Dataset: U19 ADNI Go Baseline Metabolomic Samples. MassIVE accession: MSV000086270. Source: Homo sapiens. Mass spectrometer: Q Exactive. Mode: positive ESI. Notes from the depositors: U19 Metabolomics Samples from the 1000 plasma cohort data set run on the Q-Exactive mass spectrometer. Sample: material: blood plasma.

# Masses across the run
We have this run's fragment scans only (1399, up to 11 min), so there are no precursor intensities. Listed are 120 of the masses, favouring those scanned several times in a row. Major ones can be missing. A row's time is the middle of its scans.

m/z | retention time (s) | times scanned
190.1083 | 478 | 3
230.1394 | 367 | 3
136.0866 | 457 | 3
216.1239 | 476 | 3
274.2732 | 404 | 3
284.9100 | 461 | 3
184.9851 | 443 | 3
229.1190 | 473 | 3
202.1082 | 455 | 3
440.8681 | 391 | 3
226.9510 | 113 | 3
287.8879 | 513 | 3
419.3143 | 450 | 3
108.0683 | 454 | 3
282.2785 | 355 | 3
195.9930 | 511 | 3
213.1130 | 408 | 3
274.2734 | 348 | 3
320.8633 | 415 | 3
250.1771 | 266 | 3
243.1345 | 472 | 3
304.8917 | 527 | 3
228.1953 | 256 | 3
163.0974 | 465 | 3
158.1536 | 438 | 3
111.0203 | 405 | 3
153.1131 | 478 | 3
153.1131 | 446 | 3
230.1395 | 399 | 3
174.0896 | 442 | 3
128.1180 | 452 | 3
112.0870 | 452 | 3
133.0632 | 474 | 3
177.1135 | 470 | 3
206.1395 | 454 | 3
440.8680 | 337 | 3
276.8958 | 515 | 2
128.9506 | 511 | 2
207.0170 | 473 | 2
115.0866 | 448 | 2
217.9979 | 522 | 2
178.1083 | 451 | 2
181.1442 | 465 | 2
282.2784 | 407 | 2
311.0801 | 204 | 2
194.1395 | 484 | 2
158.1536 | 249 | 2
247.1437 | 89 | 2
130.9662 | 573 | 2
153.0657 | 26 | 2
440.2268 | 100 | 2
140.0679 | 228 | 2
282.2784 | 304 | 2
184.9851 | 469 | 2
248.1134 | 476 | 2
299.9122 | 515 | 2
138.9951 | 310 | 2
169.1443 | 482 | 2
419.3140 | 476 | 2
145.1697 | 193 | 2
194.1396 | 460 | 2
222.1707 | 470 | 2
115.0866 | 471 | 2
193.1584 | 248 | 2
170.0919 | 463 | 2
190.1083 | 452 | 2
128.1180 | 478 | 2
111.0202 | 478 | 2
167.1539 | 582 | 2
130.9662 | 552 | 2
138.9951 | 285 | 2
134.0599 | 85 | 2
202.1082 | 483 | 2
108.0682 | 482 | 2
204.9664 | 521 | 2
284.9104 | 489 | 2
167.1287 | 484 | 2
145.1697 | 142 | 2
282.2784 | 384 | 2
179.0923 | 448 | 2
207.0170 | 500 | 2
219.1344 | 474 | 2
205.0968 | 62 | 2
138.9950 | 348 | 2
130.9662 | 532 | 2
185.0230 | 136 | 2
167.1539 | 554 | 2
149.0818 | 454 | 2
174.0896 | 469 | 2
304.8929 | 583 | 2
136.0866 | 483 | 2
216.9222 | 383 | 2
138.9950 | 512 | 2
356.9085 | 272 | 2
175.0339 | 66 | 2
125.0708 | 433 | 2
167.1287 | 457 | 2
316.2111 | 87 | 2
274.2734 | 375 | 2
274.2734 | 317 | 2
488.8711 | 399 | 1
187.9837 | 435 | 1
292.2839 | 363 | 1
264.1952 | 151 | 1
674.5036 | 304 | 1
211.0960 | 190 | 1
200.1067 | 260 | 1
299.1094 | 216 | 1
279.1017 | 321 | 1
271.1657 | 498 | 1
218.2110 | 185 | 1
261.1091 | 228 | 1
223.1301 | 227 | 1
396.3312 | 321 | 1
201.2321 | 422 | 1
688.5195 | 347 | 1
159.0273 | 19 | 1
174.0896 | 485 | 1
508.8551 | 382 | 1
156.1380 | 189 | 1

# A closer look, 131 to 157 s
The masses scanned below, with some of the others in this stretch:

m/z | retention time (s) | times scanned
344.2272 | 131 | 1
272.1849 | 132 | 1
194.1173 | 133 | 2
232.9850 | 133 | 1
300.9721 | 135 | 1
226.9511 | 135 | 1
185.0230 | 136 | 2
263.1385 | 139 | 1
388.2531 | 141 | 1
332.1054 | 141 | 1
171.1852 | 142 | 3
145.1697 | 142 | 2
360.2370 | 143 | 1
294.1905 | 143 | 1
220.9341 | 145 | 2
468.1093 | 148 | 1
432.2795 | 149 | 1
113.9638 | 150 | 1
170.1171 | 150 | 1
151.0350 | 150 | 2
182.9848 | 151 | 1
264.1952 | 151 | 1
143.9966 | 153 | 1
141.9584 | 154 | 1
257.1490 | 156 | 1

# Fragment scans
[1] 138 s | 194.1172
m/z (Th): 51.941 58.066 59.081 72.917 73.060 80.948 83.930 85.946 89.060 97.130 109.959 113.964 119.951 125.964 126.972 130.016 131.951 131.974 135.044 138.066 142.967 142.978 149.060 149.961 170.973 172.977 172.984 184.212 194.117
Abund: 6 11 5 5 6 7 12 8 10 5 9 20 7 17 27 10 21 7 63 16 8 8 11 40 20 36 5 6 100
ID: Composition C11H16NO2+; not identified further. A better scan would help confirm this. Some main peaks are unassigned, so the spectrum may be mixed.

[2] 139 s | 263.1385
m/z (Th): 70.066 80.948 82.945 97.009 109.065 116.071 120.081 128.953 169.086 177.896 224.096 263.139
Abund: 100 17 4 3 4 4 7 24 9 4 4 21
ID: [M+H]+ of C14H18N2O3; probably Prolylyphenylalanine, O=C(O)C(Cc1ccccc1)NC(=O)C1CCCN1 or a near isomer. Likely class: Carboxylic acids and derivatives.
Peak formulas, by exact mass: m/z 70.066 C4H8N+; m/z 116.071 C5H10NO2+; m/z 120.081 C8H10N+; m/z 169.086 C9H13O3+ (loss of C5H6N2); m/z 263.139 C14H19N2O3+ precursor

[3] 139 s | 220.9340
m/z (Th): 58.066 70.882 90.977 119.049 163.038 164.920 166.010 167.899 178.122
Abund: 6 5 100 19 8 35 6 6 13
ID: Reads as inorganic or metal-containing ion. A better scan would help confirm this.

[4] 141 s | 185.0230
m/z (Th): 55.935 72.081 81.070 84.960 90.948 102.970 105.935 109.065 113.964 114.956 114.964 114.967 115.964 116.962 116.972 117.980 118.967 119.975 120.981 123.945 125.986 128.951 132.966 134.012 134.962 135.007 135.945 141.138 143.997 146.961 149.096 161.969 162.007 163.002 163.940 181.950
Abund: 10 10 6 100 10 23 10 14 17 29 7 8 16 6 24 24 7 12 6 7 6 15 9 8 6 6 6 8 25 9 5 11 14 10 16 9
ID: Reads as inorganic or metal-containing ion.

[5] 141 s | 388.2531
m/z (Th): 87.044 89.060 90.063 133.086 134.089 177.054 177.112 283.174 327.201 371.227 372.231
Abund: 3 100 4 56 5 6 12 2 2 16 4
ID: Likely Octaethylene glycol, OCCOCCOCCOCCOCCOCCOCCOCCO (C16H34O9, [M+NH4]+). Likely class: Organooxygen compounds.
Peak formulas, by exact mass: m/z 89.060 C4H9O2+; m/z 133.086 C6H13O3+; m/z 177.054 C10H9O3+; m/z 177.112 C8H17O4+; m/z 371.227 C16H35O9+ (loss of NH3)
Chance of each structure for C16H34O9 [M+NH4]+: Octaethylene glycol, OCCOCCOCCOCCOCCOCCOCCOCCO: 0.89; other: 0.11

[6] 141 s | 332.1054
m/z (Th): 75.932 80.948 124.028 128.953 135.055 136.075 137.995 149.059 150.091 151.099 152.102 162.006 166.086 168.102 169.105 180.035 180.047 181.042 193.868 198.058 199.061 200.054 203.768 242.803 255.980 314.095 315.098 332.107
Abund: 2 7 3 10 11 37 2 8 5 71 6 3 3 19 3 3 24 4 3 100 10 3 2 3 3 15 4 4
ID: Likely COc1c(C)cnc(CS(=O)c2nc3ccc(O)cc3[nH]2)c1C (C16H17N3O3S, [M+H]+). Likely class: Benzimidazoles.
Peak formulas, by exact mass: m/z 135.055 C7H7N2O+; m/z 136.075 C8H10NO+; m/z 149.059 C9H9O2+; m/z 150.091 C9H12NO+; m/z 151.099 C9H13NO+•; m/z 168.102 C9H14NO2+; m/z 180.047 C9H10NOS+; m/z 198.058 C9H12NO2S+; m/z 314.095 C16H16N3O2S+ (loss of H2O); m/z 332.107 C16H18N3O3S+ precursor
Chance of each structure for C16H17N3O3S [M+H]+: COc1c(C)cnc(CS(=O)c2nc3ccc(O)cc3[nH]2)c1C: 0.73; COc1c(C)cnc(CS(=O)c2nc3c([nH]2)C=CCC3=O)c1C: 0.03; other: 0.24

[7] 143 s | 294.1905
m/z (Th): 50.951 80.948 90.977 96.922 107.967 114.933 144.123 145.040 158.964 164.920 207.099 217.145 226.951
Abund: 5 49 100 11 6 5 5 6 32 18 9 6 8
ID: Reads as inorganic or metal-containing ion.

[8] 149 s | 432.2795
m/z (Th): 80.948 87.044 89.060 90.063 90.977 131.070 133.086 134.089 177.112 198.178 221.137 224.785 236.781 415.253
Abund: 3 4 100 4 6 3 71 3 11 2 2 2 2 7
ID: Likely Nonaethylene glycol, OCCOCCOCCOCCOCCOCCOCCOCCOCCO (C18H38O10, [M+NH4]+). Likely class: Organooxygen compounds.
Peak formulas, by exact mass: m/z 89.060 C4H9O2+; m/z 133.086 C6H13O3+; m/z 177.112 C8H17O4+; m/z 415.253 C18H39O10+ (loss of NH3)
Chance of each structure for C18H38O10 [M+NH4]+: Nonaethylene glycol, OCCOCCOCCOCCOCCOCCOCCOCCOCCO: 0.87; other: 0.13

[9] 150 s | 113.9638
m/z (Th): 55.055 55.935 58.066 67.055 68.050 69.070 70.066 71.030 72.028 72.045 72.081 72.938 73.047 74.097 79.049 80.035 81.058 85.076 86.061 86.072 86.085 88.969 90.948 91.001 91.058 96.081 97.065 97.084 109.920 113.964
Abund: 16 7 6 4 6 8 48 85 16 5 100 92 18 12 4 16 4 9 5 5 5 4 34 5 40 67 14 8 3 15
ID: Reads as iron adduct ion (FeC2H4NO+). A better scan would help confirm this.

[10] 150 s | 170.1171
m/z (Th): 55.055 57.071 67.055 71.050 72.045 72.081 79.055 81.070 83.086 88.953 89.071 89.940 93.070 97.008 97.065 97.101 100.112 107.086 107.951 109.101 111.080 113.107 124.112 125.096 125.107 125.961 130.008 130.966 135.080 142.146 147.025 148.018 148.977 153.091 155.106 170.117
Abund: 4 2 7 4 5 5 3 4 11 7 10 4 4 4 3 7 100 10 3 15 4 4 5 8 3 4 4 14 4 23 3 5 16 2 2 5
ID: C9H16NO2+; most likely C9H15NO2 as [M+H]+. No structure assigned.
Peak formulas, by exact mass: m/z 67.055 C5H7+; m/z 71.050 C4H7O+ (loss of C5H9NO); m/z 72.045 C3H6NO+ (loss of C6H10O); m/z 72.081 C4H10N+ (loss of C5H6O2); m/z 83.086 C6H11+ (loss of C3H5NO2); m/z 97.101 C7H13+ (loss of C2H3NO2); m/z 100.112 C6H14N+ (loss of C3H2O2); m/z 107.086 C8H11+ (loss of CH5NO2); m/z 109.101 C8H13+ (loss of CH3NO2); m/z 111.080 C7H11O+ (loss of C2H5NO); m/z 124.112 C8H14N+ (loss of CH2O2); m/z 125.096 C8H13O+ (loss of CH3NO); m/z 135.080 C9H11O+ (loss of H2O + NH3); m/z 170.117 C9H16NO2+ precursor

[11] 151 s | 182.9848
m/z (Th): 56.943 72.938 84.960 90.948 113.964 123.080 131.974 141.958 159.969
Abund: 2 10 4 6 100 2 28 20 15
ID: Reads as inorganic or metal-containing ion.

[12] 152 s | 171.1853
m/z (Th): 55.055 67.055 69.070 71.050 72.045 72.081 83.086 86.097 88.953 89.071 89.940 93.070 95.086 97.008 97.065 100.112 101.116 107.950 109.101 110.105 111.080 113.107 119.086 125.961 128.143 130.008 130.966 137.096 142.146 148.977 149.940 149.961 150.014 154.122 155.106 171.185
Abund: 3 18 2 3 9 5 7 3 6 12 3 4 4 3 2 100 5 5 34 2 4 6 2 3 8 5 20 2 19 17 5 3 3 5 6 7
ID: C10H23N2+; most likely C10H22N2 as [M+H]+. No structure assigned.
Peak formulas, by exact mass: m/z 67.055 C5H7+; m/z 72.081 C4H10N+ (loss of C6H13N); m/z 83.086 C6H11+ (loss of C4H12N2); m/z 100.112 C6H14N+ (loss of C4H9N); m/z 113.107 C6H13N2+ (loss of C4H10); m/z 128.143 C8H18N+ (loss of C2H5N); m/z 171.185 C10H23N2+ precursor
Chance of each structure for C10H22N2 [M+H]+: N,N,N',N'-tetraethylethene-1,2-diamine, CCN(C=CN(CC)CC)CC: 0.17; other: 0.83

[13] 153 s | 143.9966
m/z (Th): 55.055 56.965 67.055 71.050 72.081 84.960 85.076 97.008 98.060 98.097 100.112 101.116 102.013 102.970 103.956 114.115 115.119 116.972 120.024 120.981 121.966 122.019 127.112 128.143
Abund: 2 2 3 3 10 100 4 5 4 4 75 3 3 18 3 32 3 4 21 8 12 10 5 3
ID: Reads as inorganic or metal-containing ion. A better scan would help confirm this.

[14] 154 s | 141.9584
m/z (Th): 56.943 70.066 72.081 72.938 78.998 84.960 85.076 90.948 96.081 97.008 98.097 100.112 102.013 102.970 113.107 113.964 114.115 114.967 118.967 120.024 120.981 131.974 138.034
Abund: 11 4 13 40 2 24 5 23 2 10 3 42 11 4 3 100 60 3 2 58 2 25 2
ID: Reads as inorganic or metal-containing ion.

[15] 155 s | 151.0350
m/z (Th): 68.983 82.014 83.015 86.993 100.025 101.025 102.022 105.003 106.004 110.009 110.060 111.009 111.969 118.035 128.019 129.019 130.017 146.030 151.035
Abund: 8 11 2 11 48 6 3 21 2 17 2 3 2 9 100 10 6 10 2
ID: Reads as magnesium adduct ion (MgC5H7N2O2+).

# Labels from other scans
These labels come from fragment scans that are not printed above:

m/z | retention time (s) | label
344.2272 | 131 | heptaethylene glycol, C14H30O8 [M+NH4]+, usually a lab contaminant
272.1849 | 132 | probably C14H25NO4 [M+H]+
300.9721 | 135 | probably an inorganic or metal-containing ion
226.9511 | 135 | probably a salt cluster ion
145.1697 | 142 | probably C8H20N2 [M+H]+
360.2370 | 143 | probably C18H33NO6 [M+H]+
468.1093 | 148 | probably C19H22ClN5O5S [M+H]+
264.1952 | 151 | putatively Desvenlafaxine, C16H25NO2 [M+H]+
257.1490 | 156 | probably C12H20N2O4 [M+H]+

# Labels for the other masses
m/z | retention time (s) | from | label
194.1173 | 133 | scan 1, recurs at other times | probably C11H16NO2+ (the spectrum may be mixed) (perhaps background, or a peak's tail)
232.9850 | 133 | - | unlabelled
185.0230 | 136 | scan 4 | probably an inorganic or metal-containing ion
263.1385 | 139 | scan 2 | likely Prolylyphenylalanine or an isomer, C14H18N2O3 [M+H]+
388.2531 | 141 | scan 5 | likely Octaethylene glycol, C16H34O9 [M+NH4]+, usually a lab contaminant
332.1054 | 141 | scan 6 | likely COc1c(C)cnc(CS(=O)c2nc3ccc(O)cc3[nH]2)c1C, C16H17N3O3S [M+H]+
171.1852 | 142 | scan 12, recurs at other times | probably C10H22N2 [M+H]+ (perhaps background, or a peak's tail)
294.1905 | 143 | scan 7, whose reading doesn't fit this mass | unlabelled
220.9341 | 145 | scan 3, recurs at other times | probably an inorganic or metal-containing ion (perhaps background, or a peak's tail)
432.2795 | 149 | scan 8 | likely Nonaethylene glycol, C18H38O10 [M+NH4]+, usually a lab contaminant
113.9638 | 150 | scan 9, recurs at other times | probably an iron adduct ion (perhaps background, or a peak's tail)
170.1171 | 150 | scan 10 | probably C9H15NO2 [M+H]+
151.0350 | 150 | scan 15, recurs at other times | probably a magnesium adduct ion (perhaps background, or a peak's tail)
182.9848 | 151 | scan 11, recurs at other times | probably an inorganic or metal-containing ion (perhaps background, or a peak's tail)
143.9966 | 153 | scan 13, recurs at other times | probably an inorganic or metal-containing ion (perhaps background, or a peak's tail)
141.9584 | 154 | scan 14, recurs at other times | probably an inorganic or metal-containing ion (perhaps background, or a peak's tail)